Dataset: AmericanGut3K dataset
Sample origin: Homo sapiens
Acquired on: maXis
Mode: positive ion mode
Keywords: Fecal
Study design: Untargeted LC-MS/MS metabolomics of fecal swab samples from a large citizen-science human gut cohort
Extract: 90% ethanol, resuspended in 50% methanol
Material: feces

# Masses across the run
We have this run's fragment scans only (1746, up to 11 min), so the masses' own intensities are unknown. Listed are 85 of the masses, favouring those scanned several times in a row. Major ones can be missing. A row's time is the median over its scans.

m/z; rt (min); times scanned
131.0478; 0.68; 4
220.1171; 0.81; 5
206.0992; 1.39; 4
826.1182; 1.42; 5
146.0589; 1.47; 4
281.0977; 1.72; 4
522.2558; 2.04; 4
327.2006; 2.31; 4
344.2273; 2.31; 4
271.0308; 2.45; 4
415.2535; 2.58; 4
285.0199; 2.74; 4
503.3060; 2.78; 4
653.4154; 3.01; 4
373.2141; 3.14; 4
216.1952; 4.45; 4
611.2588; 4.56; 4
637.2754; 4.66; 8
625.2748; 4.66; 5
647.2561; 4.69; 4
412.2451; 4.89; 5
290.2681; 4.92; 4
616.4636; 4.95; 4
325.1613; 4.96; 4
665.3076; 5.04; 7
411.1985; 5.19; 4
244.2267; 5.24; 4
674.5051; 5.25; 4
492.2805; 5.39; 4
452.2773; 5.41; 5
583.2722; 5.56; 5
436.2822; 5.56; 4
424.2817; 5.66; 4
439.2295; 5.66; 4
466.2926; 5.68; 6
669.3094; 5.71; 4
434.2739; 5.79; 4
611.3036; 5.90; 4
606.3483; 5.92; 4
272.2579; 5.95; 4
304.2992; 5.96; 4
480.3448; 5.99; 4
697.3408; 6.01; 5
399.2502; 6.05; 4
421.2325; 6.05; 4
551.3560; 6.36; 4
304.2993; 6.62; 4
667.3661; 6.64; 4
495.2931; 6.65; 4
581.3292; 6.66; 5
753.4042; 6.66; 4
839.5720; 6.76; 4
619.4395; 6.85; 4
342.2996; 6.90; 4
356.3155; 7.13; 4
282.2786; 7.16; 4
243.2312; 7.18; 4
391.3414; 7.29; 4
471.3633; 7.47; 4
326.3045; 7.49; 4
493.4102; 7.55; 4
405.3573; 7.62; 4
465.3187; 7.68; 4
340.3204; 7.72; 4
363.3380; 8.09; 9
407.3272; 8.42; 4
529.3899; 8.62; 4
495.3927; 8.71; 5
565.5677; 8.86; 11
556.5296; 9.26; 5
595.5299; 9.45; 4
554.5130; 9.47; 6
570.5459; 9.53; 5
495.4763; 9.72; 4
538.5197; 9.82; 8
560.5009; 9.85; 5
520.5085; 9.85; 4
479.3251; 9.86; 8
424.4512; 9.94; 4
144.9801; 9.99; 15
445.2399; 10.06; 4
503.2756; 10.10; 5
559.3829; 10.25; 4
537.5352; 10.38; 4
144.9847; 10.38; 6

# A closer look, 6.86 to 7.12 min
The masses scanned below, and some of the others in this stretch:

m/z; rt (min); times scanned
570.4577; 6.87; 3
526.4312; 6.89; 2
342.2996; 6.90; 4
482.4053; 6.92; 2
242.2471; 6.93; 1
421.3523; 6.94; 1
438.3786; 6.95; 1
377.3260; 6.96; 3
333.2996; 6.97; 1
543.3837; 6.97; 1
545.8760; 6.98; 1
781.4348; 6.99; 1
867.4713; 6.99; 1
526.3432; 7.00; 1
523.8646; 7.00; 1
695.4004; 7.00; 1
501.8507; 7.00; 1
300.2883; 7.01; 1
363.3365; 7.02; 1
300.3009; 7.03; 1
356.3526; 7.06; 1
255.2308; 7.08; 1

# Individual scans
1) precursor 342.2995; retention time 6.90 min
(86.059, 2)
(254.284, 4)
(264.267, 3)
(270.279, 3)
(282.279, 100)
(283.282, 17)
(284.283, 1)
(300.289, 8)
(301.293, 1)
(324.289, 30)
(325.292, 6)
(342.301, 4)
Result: Composition C20H40NO3+; not identified further. A better scan would help confirm this.

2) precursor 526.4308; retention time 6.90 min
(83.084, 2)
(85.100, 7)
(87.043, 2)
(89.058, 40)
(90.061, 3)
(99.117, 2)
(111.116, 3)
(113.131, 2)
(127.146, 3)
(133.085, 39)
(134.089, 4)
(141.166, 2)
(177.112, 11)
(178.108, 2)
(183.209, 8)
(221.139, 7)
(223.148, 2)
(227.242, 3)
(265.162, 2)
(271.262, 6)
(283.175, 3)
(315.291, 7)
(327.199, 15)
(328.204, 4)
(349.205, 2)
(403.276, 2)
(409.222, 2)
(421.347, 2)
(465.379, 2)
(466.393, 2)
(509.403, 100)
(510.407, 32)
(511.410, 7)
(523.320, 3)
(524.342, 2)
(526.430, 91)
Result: Ion C27H60NO8+, likely [M+NH4]+ of C27H56O8; structure open.

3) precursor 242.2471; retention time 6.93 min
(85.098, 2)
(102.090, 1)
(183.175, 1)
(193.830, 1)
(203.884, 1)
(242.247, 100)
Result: Tentative composition C15H32NO+.

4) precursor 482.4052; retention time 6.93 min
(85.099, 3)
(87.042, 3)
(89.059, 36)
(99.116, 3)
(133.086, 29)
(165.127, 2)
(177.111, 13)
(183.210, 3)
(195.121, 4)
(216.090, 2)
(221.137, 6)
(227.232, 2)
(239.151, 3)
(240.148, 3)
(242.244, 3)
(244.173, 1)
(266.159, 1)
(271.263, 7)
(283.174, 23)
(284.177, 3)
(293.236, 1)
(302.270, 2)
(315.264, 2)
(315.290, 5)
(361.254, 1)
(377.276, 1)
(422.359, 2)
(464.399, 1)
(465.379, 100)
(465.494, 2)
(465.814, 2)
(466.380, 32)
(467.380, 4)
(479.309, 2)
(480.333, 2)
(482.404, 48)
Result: Tentative composition C25H56NO7+. This ion alone may not settle the call.

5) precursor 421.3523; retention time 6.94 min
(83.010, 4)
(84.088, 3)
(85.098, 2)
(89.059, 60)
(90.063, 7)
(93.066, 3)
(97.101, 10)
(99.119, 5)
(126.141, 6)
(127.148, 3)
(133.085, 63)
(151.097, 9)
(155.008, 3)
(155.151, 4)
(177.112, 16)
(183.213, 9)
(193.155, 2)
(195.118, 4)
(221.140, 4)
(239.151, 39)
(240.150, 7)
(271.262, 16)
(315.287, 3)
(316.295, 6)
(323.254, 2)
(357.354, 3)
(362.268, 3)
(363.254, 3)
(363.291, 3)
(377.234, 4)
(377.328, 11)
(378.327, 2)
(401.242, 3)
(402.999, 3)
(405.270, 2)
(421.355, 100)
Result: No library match. No formula scored well. Small ions: 151.097 C7H11N4+, 133.085 C6H13O3+, 127.148 C9H19+, 89.059 C4H9O2+. Commonly read as 133.085 (polyethylene glycol unit), 89.059 (polyethylene glycol unit), though other structures fit.

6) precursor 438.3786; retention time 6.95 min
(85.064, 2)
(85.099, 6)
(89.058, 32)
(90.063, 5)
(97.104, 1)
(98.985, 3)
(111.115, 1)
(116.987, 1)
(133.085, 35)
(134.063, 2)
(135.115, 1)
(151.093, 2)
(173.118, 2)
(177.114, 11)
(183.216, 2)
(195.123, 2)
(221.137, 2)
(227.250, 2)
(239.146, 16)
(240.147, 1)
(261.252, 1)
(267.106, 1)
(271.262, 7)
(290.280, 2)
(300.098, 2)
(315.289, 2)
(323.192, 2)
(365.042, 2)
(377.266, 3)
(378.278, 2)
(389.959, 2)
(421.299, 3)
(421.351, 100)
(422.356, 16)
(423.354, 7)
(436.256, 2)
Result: Ion C23H52NO6+, likely [M+NH4]+ of C23H48O6; structure open.

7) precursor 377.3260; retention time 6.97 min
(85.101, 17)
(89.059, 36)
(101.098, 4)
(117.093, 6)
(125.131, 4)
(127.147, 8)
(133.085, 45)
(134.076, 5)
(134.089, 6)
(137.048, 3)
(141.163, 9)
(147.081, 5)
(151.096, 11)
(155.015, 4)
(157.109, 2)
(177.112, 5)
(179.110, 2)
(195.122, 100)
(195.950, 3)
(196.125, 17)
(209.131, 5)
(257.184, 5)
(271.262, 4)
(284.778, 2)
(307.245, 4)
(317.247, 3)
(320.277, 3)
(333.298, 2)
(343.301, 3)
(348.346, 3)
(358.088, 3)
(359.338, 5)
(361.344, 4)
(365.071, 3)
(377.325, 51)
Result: Composition C21H45O5+; not identified further. A better scan would help confirm this.

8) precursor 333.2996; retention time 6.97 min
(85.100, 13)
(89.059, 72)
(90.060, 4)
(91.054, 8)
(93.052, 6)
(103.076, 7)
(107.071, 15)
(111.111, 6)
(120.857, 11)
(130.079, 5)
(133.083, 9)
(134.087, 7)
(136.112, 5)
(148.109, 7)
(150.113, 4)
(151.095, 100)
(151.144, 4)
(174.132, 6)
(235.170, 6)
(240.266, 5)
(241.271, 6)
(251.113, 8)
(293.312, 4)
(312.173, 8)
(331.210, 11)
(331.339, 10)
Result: Ion C19H41O4+, likely [M+H]+ of C19H40O4; structure open. A better scan would help confirm this. (p = 0.89).
Peak formulas, by exact mass:
- 85.100 C6H13+
- 91.054 C7H7+
- 151.095 C6H15O4+ (loss of C13H26)
Possible structures for C19H40O4 [M+H]+ (probability):
- 0.31 2-[2-(2-tridecoxyethoxy)ethoxy]ethanol, CCCCCCCCCCCCCOCCOCCOCCO
- 0.04 2-[2-[2-(2-pentyloctoxy)ethoxy]ethoxy]ethanol, CCCCCCC(CCCCC)COCCOCCOCCO
- 0.03 2-[2-(2-tridecan-5-yloxyethoxy)ethoxy]ethanol, CCCCCCCCC(CCCC)OCCOCCOCCO
- 0.03 1-[2-[2-(2-hexoxyethoxy)ethoxy]ethoxy]heptane, CCCCCCCOCCOCCOCCOCCCCCC
- 0.03 2-[2-(2-tridecan-6-yloxyethoxy)ethoxy]ethanol, CCCCCCCC(CCCCC)OCCOCCOCCO
- 0.56 other

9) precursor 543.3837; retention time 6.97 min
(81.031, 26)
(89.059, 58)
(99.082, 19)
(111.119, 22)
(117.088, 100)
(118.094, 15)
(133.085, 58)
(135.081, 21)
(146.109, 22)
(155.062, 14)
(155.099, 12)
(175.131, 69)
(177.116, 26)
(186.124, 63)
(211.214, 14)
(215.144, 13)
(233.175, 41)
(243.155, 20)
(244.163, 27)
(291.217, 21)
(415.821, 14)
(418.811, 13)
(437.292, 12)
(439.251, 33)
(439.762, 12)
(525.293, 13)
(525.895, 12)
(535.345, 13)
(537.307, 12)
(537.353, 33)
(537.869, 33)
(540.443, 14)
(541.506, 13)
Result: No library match. No formula scored well. Small ions: 133.085 C6H13O3+, 89.059 C4H9O2+. Commonly read as 133.085 (polyethylene glycol unit), 89.059 (polyethylene glycol unit), though other structures fit.

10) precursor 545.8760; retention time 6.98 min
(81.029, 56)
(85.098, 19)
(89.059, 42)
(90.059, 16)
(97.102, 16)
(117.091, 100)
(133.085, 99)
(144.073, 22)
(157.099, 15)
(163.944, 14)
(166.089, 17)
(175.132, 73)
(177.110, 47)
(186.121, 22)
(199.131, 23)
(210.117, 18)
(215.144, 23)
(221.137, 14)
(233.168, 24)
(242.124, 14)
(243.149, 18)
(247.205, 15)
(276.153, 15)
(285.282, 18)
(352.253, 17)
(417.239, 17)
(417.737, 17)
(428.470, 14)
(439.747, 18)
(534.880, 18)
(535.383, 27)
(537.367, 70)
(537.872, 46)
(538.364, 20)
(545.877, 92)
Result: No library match. No formula scored well. Small ions: 133.085 C6H13O3+, 89.059 C4H9O2+. Commonly read as 133.085 (polyethylene glycol unit), 89.059 (polyethylene glycol unit), though other structures fit.

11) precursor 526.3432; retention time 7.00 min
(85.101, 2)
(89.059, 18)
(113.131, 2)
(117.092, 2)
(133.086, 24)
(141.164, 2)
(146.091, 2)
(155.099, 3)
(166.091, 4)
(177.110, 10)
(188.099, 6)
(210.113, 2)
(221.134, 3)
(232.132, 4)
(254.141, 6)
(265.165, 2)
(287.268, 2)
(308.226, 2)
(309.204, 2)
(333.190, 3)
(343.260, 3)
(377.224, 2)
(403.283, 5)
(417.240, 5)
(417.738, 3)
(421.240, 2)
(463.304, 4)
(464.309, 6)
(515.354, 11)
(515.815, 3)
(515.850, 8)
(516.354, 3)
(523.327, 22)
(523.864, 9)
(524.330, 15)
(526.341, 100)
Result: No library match. No formula scored well. Small ions: 146.091 C5H12N3O2+, 89.059 C4H9O2+. Commonly read as 89.059 (polyethylene glycol unit), though other structures fit.

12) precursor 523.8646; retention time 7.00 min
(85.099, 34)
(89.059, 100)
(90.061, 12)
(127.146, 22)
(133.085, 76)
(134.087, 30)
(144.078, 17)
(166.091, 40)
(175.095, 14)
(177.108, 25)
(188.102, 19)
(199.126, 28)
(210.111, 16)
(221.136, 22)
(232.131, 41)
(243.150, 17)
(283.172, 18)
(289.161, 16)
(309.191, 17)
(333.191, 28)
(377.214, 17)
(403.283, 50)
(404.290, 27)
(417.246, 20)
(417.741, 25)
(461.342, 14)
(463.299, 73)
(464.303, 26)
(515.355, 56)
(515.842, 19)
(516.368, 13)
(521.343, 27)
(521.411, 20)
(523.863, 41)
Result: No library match. No formula scored well. Small ions: 133.085 C6H13O3+, 89.059 C4H9O2+. Commonly read as 133.085 (polyethylene glycol unit), 89.059 (polyethylene glycol unit), though other structures fit.

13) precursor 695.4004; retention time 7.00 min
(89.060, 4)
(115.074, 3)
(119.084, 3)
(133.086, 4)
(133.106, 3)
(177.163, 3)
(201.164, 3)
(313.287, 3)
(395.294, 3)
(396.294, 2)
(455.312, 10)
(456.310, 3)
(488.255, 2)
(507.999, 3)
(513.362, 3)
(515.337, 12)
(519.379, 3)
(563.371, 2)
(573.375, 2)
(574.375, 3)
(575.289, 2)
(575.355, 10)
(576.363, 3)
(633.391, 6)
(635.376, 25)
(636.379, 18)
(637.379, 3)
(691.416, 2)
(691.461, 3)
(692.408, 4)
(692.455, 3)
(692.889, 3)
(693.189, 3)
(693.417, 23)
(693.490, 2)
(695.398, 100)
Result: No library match. No formula scored well. Neutral losses: C2H4O2 to 635.376. Small ions: 119.084 C9H11+.

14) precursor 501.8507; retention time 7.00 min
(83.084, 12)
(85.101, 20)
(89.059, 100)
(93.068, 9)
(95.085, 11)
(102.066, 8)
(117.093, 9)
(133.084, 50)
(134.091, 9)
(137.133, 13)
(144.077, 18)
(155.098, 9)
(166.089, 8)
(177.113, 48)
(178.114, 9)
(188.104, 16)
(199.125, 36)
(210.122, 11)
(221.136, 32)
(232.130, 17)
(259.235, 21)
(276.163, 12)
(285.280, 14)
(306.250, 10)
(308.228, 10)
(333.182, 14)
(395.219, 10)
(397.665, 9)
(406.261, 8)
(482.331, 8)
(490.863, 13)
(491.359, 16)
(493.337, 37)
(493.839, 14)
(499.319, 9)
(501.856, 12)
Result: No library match. No formula scored well. Small ions: 95.085 C7H11+, 89.059 C4H9O2+, 85.101 C6H13+, 83.084 C6H11+. Commonly read as 89.059 (polyethylene glycol unit), though other structures fit.

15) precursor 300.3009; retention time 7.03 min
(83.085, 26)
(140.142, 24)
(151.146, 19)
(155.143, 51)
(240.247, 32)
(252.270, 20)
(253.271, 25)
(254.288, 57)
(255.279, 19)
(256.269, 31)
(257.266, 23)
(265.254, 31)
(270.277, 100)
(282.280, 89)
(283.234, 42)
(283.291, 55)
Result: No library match. No formula scored well. Small ions: 83.085 C6H11+.

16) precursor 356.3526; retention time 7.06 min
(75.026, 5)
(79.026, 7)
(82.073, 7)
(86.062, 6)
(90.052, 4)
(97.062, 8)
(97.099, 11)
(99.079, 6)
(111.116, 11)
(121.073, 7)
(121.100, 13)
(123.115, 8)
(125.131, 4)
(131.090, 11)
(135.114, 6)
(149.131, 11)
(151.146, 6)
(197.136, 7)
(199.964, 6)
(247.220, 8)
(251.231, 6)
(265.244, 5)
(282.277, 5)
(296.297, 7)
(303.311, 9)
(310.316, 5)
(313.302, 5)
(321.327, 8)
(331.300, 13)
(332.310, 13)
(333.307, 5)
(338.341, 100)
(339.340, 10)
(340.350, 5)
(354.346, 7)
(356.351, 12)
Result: Composition C22H46NO2+; not identified further.

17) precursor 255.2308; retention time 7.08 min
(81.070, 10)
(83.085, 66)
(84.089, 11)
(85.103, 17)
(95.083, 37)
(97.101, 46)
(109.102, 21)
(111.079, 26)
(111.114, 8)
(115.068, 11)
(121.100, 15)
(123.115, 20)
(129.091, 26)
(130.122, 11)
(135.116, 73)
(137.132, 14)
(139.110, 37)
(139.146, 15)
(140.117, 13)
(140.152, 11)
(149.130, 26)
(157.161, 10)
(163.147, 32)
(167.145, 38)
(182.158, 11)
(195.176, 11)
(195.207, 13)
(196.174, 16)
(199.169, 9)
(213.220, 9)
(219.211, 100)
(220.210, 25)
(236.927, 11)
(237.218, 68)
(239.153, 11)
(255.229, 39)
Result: Composition C16H31O2+; not identified further.

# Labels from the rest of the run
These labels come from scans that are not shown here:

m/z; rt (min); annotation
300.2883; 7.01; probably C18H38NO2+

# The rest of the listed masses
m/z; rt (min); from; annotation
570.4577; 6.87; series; likely a PEG-type polymer or detergent, one of a series 44.026 Da apart in neutral mass
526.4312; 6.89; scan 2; probably C27H56O8 [M+NH4]+, in a PEG-type series, so probably a contaminant
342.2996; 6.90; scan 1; probably C20H40NO3+
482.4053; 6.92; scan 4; tentatively C25H56NO7+, in a PEG-type series, so probably a contaminant
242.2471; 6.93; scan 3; tentatively C15H32NO+
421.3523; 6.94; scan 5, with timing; probably [M+H]+ of the molecule that gives 438.3786 (C23H48O6), in a PEG-type series, so probably a contaminant
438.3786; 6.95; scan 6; probably C23H48O6 [M+NH4]+, in a PEG-type series, so probably a contaminant
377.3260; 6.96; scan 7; probably C21H45O5+
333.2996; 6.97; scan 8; probably C19H40O4 [M+H]+
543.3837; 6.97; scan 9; not assigned
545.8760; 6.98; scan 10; not assigned
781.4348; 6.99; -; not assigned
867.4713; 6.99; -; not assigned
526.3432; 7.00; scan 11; not assigned
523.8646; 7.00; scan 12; not assigned
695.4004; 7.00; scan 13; not assigned
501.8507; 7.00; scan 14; not assigned
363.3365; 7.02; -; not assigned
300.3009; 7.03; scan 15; not assigned
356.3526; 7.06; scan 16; probably C22H46NO2+
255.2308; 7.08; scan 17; probably C16H31O2+

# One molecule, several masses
- At 6.95 min, 2 masses probably come from one molecule, C23H48O6, in a PEG-type series, so probably a contaminant: 438.3786 [M+NH4]+ and 421.3523 [M+H]+.